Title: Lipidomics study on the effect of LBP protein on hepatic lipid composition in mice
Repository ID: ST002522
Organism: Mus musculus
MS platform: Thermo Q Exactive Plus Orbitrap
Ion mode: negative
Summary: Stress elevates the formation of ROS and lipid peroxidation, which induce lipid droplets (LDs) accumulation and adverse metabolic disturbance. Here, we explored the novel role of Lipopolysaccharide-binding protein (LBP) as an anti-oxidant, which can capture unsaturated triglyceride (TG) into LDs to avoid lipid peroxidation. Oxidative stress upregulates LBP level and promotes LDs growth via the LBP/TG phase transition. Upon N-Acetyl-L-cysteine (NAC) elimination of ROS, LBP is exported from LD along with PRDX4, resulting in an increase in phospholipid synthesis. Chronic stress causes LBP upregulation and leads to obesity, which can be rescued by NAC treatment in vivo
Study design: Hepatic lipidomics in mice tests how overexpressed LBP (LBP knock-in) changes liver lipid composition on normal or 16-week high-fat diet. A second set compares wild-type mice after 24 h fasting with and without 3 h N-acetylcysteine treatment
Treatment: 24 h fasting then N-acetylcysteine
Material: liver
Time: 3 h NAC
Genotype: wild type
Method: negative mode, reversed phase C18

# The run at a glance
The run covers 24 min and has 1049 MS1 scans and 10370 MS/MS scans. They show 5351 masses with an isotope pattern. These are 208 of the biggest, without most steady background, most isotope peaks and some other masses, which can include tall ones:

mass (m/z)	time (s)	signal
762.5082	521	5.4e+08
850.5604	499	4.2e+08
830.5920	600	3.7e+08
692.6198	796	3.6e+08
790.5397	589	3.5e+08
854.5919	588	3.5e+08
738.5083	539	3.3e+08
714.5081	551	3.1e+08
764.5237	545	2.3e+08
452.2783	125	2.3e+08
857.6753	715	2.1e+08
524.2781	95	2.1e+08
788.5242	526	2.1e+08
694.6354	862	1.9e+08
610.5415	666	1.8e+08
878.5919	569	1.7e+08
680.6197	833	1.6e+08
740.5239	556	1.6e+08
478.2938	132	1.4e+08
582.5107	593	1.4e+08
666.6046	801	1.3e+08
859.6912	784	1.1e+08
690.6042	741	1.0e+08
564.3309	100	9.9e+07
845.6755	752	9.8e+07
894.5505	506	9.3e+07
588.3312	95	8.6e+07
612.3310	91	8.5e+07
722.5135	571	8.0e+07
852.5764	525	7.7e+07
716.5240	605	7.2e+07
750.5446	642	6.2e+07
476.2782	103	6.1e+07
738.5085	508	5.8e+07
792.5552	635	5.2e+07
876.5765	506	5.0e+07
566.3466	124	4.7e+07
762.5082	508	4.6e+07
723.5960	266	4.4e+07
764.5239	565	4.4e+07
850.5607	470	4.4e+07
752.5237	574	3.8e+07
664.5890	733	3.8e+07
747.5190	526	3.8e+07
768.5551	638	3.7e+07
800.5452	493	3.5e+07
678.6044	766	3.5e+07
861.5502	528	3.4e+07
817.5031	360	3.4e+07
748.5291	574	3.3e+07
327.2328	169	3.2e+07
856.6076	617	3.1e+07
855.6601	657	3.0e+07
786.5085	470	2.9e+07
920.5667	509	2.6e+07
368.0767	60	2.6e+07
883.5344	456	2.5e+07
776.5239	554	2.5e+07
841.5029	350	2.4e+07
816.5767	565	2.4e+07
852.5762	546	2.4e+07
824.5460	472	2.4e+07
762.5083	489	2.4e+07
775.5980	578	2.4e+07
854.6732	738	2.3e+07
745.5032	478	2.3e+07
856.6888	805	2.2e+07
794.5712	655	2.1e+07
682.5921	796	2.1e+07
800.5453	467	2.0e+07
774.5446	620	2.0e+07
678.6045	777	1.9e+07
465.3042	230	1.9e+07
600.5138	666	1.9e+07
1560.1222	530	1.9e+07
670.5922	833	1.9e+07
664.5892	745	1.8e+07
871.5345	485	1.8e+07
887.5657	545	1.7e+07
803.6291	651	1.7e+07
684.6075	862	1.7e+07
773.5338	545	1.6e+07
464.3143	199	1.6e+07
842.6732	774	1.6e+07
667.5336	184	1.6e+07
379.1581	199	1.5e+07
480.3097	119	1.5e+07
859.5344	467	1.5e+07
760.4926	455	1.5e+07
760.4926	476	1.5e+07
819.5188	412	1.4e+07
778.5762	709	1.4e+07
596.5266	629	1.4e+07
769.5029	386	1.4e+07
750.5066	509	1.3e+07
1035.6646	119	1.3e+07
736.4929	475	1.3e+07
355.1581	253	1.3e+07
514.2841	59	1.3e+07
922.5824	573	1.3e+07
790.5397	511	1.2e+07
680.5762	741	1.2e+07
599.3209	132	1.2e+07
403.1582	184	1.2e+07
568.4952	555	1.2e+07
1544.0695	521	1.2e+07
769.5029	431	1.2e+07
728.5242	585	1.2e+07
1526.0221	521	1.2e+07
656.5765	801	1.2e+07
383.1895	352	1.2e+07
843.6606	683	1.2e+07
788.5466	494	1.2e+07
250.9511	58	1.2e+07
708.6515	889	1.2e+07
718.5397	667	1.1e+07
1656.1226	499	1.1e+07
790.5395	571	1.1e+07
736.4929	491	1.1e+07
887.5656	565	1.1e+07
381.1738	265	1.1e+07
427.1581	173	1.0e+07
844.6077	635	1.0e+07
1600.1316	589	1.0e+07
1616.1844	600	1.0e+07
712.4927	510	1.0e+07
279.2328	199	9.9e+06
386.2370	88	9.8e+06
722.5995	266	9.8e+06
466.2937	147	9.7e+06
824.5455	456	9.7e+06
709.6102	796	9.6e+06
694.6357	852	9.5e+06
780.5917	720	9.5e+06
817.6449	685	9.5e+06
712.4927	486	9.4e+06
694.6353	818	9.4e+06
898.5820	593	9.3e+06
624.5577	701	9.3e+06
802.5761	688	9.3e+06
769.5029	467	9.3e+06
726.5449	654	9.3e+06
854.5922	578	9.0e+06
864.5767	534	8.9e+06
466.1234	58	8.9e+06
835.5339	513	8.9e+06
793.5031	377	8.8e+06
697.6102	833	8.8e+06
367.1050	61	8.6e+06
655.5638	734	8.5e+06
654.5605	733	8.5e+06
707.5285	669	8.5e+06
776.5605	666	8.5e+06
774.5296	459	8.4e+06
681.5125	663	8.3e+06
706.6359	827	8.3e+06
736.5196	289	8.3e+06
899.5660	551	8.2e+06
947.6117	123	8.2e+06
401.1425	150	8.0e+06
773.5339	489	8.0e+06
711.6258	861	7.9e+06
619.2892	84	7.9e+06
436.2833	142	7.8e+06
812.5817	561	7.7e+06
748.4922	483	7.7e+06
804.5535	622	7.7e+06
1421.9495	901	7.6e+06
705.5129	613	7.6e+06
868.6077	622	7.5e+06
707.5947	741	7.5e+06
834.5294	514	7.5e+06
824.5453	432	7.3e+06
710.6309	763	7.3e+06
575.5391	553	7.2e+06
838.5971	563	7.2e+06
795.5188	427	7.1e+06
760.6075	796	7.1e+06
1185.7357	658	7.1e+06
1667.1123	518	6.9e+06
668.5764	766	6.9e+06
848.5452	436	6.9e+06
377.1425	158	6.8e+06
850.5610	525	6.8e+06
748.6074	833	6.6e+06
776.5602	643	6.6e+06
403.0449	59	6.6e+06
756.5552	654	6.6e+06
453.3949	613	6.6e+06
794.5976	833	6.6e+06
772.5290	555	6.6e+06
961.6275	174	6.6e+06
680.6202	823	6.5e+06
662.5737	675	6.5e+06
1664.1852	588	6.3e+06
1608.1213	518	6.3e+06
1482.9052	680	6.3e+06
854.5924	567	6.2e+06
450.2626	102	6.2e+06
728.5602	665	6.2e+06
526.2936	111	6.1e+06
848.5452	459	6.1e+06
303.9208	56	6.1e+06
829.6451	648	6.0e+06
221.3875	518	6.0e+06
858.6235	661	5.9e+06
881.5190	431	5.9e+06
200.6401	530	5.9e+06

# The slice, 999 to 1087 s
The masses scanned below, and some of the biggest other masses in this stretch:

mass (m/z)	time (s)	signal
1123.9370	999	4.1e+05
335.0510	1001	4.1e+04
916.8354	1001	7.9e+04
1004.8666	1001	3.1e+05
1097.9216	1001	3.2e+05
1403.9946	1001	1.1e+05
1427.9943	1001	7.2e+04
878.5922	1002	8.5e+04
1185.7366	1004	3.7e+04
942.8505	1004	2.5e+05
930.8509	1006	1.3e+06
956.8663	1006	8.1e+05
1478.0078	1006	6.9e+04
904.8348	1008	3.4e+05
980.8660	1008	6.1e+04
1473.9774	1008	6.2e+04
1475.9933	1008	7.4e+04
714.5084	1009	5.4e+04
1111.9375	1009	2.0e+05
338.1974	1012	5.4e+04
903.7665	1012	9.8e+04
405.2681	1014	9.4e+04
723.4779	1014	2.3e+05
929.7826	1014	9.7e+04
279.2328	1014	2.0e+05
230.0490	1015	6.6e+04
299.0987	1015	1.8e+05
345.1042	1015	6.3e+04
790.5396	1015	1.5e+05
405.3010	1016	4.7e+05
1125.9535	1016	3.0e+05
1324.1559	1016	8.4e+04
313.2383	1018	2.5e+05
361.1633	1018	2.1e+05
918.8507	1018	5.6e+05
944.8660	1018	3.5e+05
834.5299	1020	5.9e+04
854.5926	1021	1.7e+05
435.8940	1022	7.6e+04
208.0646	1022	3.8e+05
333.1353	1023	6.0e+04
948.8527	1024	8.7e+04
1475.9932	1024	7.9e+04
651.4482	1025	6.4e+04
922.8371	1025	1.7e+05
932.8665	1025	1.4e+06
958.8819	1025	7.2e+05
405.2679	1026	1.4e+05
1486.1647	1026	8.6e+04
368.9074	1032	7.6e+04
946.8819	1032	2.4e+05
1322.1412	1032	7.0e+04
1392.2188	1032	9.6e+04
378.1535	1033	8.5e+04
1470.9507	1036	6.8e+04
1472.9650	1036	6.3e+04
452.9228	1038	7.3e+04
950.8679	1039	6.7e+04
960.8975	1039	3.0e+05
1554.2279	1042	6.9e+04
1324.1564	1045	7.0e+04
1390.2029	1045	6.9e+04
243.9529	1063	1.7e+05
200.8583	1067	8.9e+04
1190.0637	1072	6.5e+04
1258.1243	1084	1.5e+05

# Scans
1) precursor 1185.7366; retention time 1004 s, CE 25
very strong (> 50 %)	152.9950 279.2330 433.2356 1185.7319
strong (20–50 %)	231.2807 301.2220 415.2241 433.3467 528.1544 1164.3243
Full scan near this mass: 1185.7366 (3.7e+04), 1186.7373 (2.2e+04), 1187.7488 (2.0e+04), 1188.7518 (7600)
Best ion formula, uncertain: C63H111O16P2-. (p = 0.74).
Annotated peaks: 152.9950 C3H6O5P- | 279.2330 C18H31O2- | 415.2241 C21H36O6P- | 433.2356 C21H38O7P- | 433.3467 C31H45O- | 1185.7319 C63H111O16P2- (precursor)

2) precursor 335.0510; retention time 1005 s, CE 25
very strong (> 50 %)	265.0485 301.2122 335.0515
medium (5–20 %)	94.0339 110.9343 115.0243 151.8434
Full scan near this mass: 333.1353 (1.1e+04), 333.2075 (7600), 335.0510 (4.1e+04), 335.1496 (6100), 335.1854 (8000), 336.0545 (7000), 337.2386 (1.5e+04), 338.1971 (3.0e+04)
Likely Bisphenol AF, Oc1ccc(C(c2ccc(O)cc2)(C(F)(F)F)C(F)(F)F)cc1 or a close isomer (C15H10F6O2, [M-H]-).

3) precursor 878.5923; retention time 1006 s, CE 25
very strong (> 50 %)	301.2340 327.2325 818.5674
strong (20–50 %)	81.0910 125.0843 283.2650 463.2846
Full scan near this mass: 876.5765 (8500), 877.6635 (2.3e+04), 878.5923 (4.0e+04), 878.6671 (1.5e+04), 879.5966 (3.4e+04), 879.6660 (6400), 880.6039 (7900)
Fragments are those of a phosphatidylcholine. Mass fits PC 18:0_22:6, C48H84NO8P, as [M+HCOO]-.
Annotated peaks: 283.2650 C18H35O2- | 327.2325 C22H31O2- | 463.2846 C30H39O4- | 818.5674 C47H81NO8P- (C2H4O2 lost)

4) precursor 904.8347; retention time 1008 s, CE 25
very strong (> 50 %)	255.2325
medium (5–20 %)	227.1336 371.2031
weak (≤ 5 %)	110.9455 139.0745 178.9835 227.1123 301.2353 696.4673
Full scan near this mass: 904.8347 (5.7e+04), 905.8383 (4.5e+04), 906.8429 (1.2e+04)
Best ion formula, uncertain: C57H110NO6-. (p = 0.74).
Annotated peaks: 255.2325 C16H31O2-

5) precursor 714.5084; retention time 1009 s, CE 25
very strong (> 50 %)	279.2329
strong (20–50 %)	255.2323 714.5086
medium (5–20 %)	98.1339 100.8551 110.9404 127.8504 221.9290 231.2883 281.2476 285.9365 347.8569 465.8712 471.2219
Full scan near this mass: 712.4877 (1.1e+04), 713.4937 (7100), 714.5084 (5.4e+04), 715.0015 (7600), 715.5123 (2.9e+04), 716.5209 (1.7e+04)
Likely formula C39H74NO8P ([M-H]-, ion C39H73NO8P-). (p = 0.92).
Annotated peaks: 255.2323 C16H31O2- | 279.2329 C18H31O2- | 281.2476 C18H33O2- | 714.5086 C39H73NO8P- (precursor)

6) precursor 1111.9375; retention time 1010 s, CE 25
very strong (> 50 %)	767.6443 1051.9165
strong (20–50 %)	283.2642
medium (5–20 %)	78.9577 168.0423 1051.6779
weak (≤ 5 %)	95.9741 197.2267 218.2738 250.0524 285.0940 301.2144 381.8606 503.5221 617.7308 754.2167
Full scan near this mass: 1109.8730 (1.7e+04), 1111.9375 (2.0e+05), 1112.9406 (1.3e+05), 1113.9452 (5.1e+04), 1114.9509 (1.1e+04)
Best ion formula, uncertain: C65H128N2O9P-. (p = 0.58).
Candidates for C64H127N2O7P [M+HCOO]-, with the chance of each: CCCCCCCCCCCCC=CC(OC(=O)CCCCCCCCCCCCCCCCC)C(COP(=O)([O-])OCC[N+](C)(C)C)NC(=O)CCCCCCCCCCCCCCCCCCCCCCC (0.25) | other (0.75)
Annotated peaks: 168.0423 C4H11NO4P- | 283.2642 C18H35O2- | 767.6443 C45H88N2O5P- | 1051.9165 C63H124N2O7P- (C2H4O2 lost)

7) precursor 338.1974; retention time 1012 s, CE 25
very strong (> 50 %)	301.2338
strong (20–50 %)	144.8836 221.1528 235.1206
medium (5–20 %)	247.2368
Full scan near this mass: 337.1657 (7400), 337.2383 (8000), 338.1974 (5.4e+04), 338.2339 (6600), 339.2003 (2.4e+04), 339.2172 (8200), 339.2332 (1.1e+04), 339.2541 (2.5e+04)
Best ion formula, uncertain: C18H28NO5-. Some main peaks are unassigned, so the spectrum may be mixed.

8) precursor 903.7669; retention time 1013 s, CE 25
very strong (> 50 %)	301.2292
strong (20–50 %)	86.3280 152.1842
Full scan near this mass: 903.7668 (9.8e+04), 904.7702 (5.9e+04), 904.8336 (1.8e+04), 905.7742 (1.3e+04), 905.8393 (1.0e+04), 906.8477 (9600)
Best ion formula, uncertain: C56H103O8-. A better scan would help confirm this. Some main peaks are unassigned, so the spectrum may be mixed.

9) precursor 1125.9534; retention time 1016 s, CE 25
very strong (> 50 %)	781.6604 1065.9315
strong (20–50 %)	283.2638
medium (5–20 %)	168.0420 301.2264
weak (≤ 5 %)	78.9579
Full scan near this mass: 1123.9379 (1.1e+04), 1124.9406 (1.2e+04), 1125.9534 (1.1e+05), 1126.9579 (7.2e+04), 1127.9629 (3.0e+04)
[M+HCOO]- of C65H129N2O7P; a weak lead is CCCCCCCCCCCCCC=CC(OC(=O)CCCCCCCCCCCCCCCCC)C(COP(=O)([O-])OCC[N+](C)(C)C)NC(=O)CCCCCCCCCCCCCCCCCCCCCCC or something close to it. (p = 0.51).
Candidates for C65H129N2O7P [M+HCOO]-, with the chance of each: CCCCCCCCCCCCCC=CC(OC(=O)CCCCCCCCCCCCCCCCC)C(COP(=O)([O-])OCC[N+](C)(C)C)NC(=O)CCCCCCCCCCCCCCCCCCCCCCC (0.16) | CCCCCCCCCCCC=CC(OC(=O)CCCCCCCCCCCCCCCCC)C(COP(=O)([O-])OCC[N+](C)(C)C)NC(=O)CCCCCCCCCCCCCCCCCCCCCCCCC (0.07) | other (0.77)
Annotated peaks: 283.2638 C18H35O2- | 781.6604 C46H90N2O5P- | 1065.9315 C64H126N2O7P- (C2H4O2 lost)

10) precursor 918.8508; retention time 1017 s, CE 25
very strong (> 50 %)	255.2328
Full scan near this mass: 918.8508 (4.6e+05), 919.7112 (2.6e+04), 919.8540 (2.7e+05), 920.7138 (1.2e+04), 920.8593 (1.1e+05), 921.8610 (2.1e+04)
Best ion formula, uncertain: C58H112NO6-. (p = 0.88).
Annotated peaks: 255.2328 C16H31O2-

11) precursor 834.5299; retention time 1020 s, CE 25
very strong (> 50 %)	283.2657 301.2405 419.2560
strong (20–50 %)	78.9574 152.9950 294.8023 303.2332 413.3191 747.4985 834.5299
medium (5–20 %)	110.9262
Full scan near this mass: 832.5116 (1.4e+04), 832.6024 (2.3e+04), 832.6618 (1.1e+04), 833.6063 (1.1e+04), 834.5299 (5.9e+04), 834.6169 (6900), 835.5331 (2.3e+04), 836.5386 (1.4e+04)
Composition C46H77NO10P-; not identified further. (p = 1.00). Likely class: Glycerophospholipids.
Annotated peaks: 152.9950 C3H6O5P- | 301.2405 C20H31NO-• | 303.2332 C20H31O2- | 413.3191 C24H46O3P- | 419.2560 C21H40O6P- | 834.5299 C46H77NO10P- (precursor)

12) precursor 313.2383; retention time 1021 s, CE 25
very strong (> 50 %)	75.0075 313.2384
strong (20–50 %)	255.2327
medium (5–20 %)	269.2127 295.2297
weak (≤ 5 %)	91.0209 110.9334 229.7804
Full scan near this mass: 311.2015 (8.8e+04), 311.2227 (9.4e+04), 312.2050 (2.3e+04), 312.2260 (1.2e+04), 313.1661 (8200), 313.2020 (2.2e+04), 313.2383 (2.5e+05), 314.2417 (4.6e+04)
Likely formula C18H34O4 ([M-H]-, ion C18H33O4-).

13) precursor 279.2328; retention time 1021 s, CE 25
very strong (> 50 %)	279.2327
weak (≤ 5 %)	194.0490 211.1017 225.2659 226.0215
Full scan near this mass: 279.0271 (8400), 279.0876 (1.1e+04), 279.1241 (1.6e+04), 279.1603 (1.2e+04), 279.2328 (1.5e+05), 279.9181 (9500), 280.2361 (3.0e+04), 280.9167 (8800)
Best ion formula, uncertain: C18H31O2-. A better scan would help confirm this.

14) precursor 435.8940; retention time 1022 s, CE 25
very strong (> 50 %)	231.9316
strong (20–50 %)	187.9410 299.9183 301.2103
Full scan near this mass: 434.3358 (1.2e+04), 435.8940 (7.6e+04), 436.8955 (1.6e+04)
Reads as inorganic or metal-containing ion. (p = 0.80)

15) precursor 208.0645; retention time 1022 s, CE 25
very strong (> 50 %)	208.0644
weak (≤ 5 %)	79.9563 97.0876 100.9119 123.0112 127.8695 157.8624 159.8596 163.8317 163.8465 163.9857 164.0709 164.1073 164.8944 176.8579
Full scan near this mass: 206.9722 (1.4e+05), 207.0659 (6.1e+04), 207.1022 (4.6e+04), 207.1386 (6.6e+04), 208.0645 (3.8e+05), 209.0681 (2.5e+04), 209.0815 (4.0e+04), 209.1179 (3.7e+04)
Reads as inorganic or metal-containing ion. A better scan would help confirm this. (p = 0.78)

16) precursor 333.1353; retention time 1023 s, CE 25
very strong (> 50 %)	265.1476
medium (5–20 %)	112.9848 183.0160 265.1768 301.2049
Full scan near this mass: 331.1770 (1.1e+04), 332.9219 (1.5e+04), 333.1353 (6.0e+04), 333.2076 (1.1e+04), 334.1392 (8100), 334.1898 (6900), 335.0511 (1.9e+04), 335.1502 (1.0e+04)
Likely Dodecyl sulfate, CCCCCCCCCCCCOS(=O)(=O)O or a close isomer (C12H26O4S, [M-H+HCOONa]-). Another ion of the same compound would help confirm this. (p = 0.74).
Annotated peaks: 112.9848 C2H2NaO4- | 265.1476 C12H25O4S- (CHNaO2 lost)

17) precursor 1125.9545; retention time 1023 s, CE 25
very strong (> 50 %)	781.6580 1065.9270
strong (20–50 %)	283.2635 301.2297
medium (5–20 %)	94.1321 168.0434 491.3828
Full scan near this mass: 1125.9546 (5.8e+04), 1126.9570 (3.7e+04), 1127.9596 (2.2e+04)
[M+HCOO]- of C65H129N2O7P; a weak lead is CCCCCCCCCCCCCC=CC(OC(=O)CCCCCCCCCCCCCCCCC)C(COP(=O)([O-])OCC[N+](C)(C)C)NC(=O)CCCCCCCCCCCCCCCCCCCCCCC or something close to it. (p = 0.50).
Candidates for C65H129N2O7P [M+HCOO]-, with the chance of each: CCCCCCCCCCCCCC=CC(OC(=O)CCCCCCCCCCCCCCCCC)C(COP(=O)([O-])OCC[N+](C)(C)C)NC(=O)CCCCCCCCCCCCCCCCCCCCCCC (0.16) | CCCCCCCCCCCC=CC(OC(=O)CCCCCCCCCCCCCCCCC)C(COP(=O)([O-])OCC[N+](C)(C)C)NC(=O)CCCCCCCCCCCCCCCCCCCCCCCCC (0.07) | other (0.77)
Annotated peaks: 168.0434 C4H11NO4P- | 283.2635 C18H35O2- | 1065.9270 C64H126N2O7P- (C2H4O2 lost)

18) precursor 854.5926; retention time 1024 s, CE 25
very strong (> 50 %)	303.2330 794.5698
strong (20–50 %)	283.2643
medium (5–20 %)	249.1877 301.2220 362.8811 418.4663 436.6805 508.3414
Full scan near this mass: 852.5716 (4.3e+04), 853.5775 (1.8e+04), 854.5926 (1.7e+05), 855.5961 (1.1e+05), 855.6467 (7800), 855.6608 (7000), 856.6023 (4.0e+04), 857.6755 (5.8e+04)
Lipid: PC 18:0_20:4 (C46H84NO8P, [M+HCOO]-). Double-bond positions are not determined.
Annotated peaks: 283.2643 C18H35O2- | 303.2330 C20H31O2- | 508.3414 C25H51NO7P- | 794.5698 C45H81NO8P- (C2H4O2 lost)

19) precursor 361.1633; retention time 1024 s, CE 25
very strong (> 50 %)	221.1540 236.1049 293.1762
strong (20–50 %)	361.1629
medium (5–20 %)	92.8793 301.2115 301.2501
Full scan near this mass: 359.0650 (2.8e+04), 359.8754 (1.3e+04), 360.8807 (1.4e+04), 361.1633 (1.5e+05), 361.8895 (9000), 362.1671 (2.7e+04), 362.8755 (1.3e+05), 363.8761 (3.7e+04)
Likely formula C17H26O4 ([M-H+HCOONa]-, ion C18H26NaO6-). Another ion of the same compound would help confirm this. (p = 0.88).
Annotated peaks: 221.1540 C14H21O2- (C4H5NaO4 lost) | 236.1049 C13H16O4-• | 293.1762 C17H25O4- (CHNaO2 lost) | 361.1629 C18H26NaO6- (precursor)

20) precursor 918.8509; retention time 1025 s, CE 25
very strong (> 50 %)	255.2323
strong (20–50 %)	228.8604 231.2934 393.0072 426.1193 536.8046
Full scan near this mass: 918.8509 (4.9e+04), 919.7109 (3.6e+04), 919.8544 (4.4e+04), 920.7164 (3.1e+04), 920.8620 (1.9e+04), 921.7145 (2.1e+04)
Best ion formula, uncertain: C58H112NO6-. A better scan would help confirm this.

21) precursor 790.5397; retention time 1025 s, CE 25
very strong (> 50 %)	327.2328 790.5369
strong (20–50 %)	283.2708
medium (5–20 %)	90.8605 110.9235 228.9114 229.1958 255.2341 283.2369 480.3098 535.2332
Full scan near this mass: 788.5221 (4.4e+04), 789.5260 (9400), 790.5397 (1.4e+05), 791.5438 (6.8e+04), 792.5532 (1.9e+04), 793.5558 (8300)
Likely formula C45H78NO8P ([M-H]-, ion C45H77NO8P-). (p = 0.96). Likely class: Glycerophospholipids.
Annotated peaks: 229.1958 C17H25- | 327.2328 C22H31O2- | 480.3098 C23H47NO7P- | 790.5369 C45H77NO8P- (precursor)

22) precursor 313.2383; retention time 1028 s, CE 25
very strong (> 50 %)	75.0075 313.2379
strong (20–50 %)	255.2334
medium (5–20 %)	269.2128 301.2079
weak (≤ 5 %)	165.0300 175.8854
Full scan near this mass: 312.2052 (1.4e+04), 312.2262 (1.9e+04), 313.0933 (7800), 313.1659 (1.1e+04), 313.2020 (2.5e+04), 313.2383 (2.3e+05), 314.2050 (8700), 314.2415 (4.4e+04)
Likely formula C18H34O4 ([M-H]-, ion C18H33O4-).

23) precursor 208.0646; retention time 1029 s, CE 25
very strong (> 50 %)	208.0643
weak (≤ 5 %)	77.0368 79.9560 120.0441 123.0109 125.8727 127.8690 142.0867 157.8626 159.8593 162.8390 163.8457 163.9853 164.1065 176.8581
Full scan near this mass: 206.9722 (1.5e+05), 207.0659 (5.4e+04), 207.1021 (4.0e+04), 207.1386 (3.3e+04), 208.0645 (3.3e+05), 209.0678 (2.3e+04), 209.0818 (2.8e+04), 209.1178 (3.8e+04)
Reads as inorganic or metal-containing ion. A better scan would help confirm this. (p = 0.78)

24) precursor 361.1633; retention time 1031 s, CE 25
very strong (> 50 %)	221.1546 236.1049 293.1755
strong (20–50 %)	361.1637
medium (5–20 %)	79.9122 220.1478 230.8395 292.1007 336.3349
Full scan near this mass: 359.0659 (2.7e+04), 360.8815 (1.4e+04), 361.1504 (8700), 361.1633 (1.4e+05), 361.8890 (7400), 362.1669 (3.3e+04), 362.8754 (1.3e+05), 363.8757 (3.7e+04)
Likely formula C17H26O4 ([M-H+HCOONa]-, ion C18H26NaO6-). Another ion of the same compound would help confirm this. (p = 0.90).
Annotated peaks: 221.1546 C14H21O2- (C4H5NaO4 lost) | 236.1049 C13H16O4-• | 293.1755 C17H25O4- (CHNaO2 lost) | 361.1637 C18H26NaO6- (precursor)

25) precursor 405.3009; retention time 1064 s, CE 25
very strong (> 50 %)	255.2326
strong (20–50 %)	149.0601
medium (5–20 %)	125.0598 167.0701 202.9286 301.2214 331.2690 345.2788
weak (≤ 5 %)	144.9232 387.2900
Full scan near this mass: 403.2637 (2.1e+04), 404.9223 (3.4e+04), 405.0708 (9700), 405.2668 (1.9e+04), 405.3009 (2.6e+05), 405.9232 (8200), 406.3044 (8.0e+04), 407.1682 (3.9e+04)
Composition C25H41O4-; not identified further. (p = 0.99).
Annotated peaks: 125.0598 C7H9O2- | 149.0601 C9H9O2- | 255.2326 C16H31O2- (C9H10O2 lost) | 345.2788 C23H37O2- (C2H4O2 lost) | 387.2900 C25H39O3- (H2O lost)

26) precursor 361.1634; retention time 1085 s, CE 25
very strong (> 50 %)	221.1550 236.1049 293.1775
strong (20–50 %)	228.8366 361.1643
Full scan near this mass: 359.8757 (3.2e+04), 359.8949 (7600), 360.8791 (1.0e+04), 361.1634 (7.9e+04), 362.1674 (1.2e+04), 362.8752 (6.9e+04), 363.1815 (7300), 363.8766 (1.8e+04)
Likely formula C17H26O4 ([M-H+HCOONa]-, ion C18H26NaO6-). Another ion of the same compound would help confirm this. (p = 0.89).
Annotated peaks: 221.1550 C14H21O2- (C4H5NaO4 lost) | 236.1049 C13H16O4-• | 361.1643 C18H26NaO6- (precursor)

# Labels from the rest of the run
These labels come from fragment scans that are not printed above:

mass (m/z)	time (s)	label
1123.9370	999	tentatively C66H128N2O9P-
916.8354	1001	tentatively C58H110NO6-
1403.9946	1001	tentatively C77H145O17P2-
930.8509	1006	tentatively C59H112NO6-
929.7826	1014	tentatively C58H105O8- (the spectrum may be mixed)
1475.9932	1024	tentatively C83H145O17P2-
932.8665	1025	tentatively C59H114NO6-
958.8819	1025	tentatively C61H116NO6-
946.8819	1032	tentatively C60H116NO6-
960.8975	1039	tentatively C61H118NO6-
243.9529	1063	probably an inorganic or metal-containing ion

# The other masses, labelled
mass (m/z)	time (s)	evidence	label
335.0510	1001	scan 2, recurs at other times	likely Bisphenol AF or an isomer, C15H10F6O2 [M-H]-, usually a lab contaminant (perhaps background, or a peak's tail)
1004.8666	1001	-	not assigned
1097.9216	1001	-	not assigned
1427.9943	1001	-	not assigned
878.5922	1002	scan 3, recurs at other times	PC 18:0_22:6, C48H84NO8P [M+HCOO]- (perhaps background, or a peak's tail)
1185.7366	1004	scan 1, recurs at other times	tentatively C63H111O16P2- (perhaps background, or a peak's tail)
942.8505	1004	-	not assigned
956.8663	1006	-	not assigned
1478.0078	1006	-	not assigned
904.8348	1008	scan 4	tentatively C57H110NO6-
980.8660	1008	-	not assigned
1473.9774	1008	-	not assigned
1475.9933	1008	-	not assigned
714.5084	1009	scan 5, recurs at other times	probably C39H74NO8P [M-H]- (perhaps background, or a peak's tail)
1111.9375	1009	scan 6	tentatively C65H128N2O9P-
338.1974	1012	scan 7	tentatively C18H28NO5- (the spectrum may be mixed)
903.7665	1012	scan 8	tentatively C56H103O8- (the spectrum may be mixed)
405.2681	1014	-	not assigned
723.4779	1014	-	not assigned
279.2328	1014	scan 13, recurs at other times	tentatively C18H31O2- (perhaps background, or a peak's tail)
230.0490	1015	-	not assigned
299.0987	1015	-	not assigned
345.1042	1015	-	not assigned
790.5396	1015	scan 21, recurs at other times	probably C45H78NO8P [M-H]- (perhaps background, or a peak's tail)
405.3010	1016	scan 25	C25H41O4-
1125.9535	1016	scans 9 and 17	tentatively CCCCCCCCCCCCCC=CC(OC(=O)CCCCCCCCCCCCCCCCC)C(COP(=O)([O-])OCC[N+](C)(C)C)NC(=O)CCCCCCCCCCCCCCCCCCCCCCC or an isomer, C65H129N2O7P [M+HCOO]-
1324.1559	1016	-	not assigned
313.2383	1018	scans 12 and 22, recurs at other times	probably C18H34O4 [M-H]- (perhaps background, or a peak's tail)
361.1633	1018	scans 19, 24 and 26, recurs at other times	probably C17H26O4 [M-H+HCOONa]- (perhaps background, or a peak's tail)
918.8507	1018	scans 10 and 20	tentatively C58H112NO6-
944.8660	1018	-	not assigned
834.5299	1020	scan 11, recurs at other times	C46H77NO10P- (perhaps background, or a peak's tail)
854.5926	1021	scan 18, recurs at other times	PC 18:0_20:4, C46H84NO8P [M+HCOO]- (perhaps background, or a peak's tail)
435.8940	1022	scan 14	probably an inorganic or metal-containing ion
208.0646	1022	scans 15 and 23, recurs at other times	probably an inorganic or metal-containing ion (perhaps background, or a peak's tail)
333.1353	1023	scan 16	likely Dodecyl sulfate or an isomer, C12H26O4S [M-H+HCOONa]-, usually a lab contaminant
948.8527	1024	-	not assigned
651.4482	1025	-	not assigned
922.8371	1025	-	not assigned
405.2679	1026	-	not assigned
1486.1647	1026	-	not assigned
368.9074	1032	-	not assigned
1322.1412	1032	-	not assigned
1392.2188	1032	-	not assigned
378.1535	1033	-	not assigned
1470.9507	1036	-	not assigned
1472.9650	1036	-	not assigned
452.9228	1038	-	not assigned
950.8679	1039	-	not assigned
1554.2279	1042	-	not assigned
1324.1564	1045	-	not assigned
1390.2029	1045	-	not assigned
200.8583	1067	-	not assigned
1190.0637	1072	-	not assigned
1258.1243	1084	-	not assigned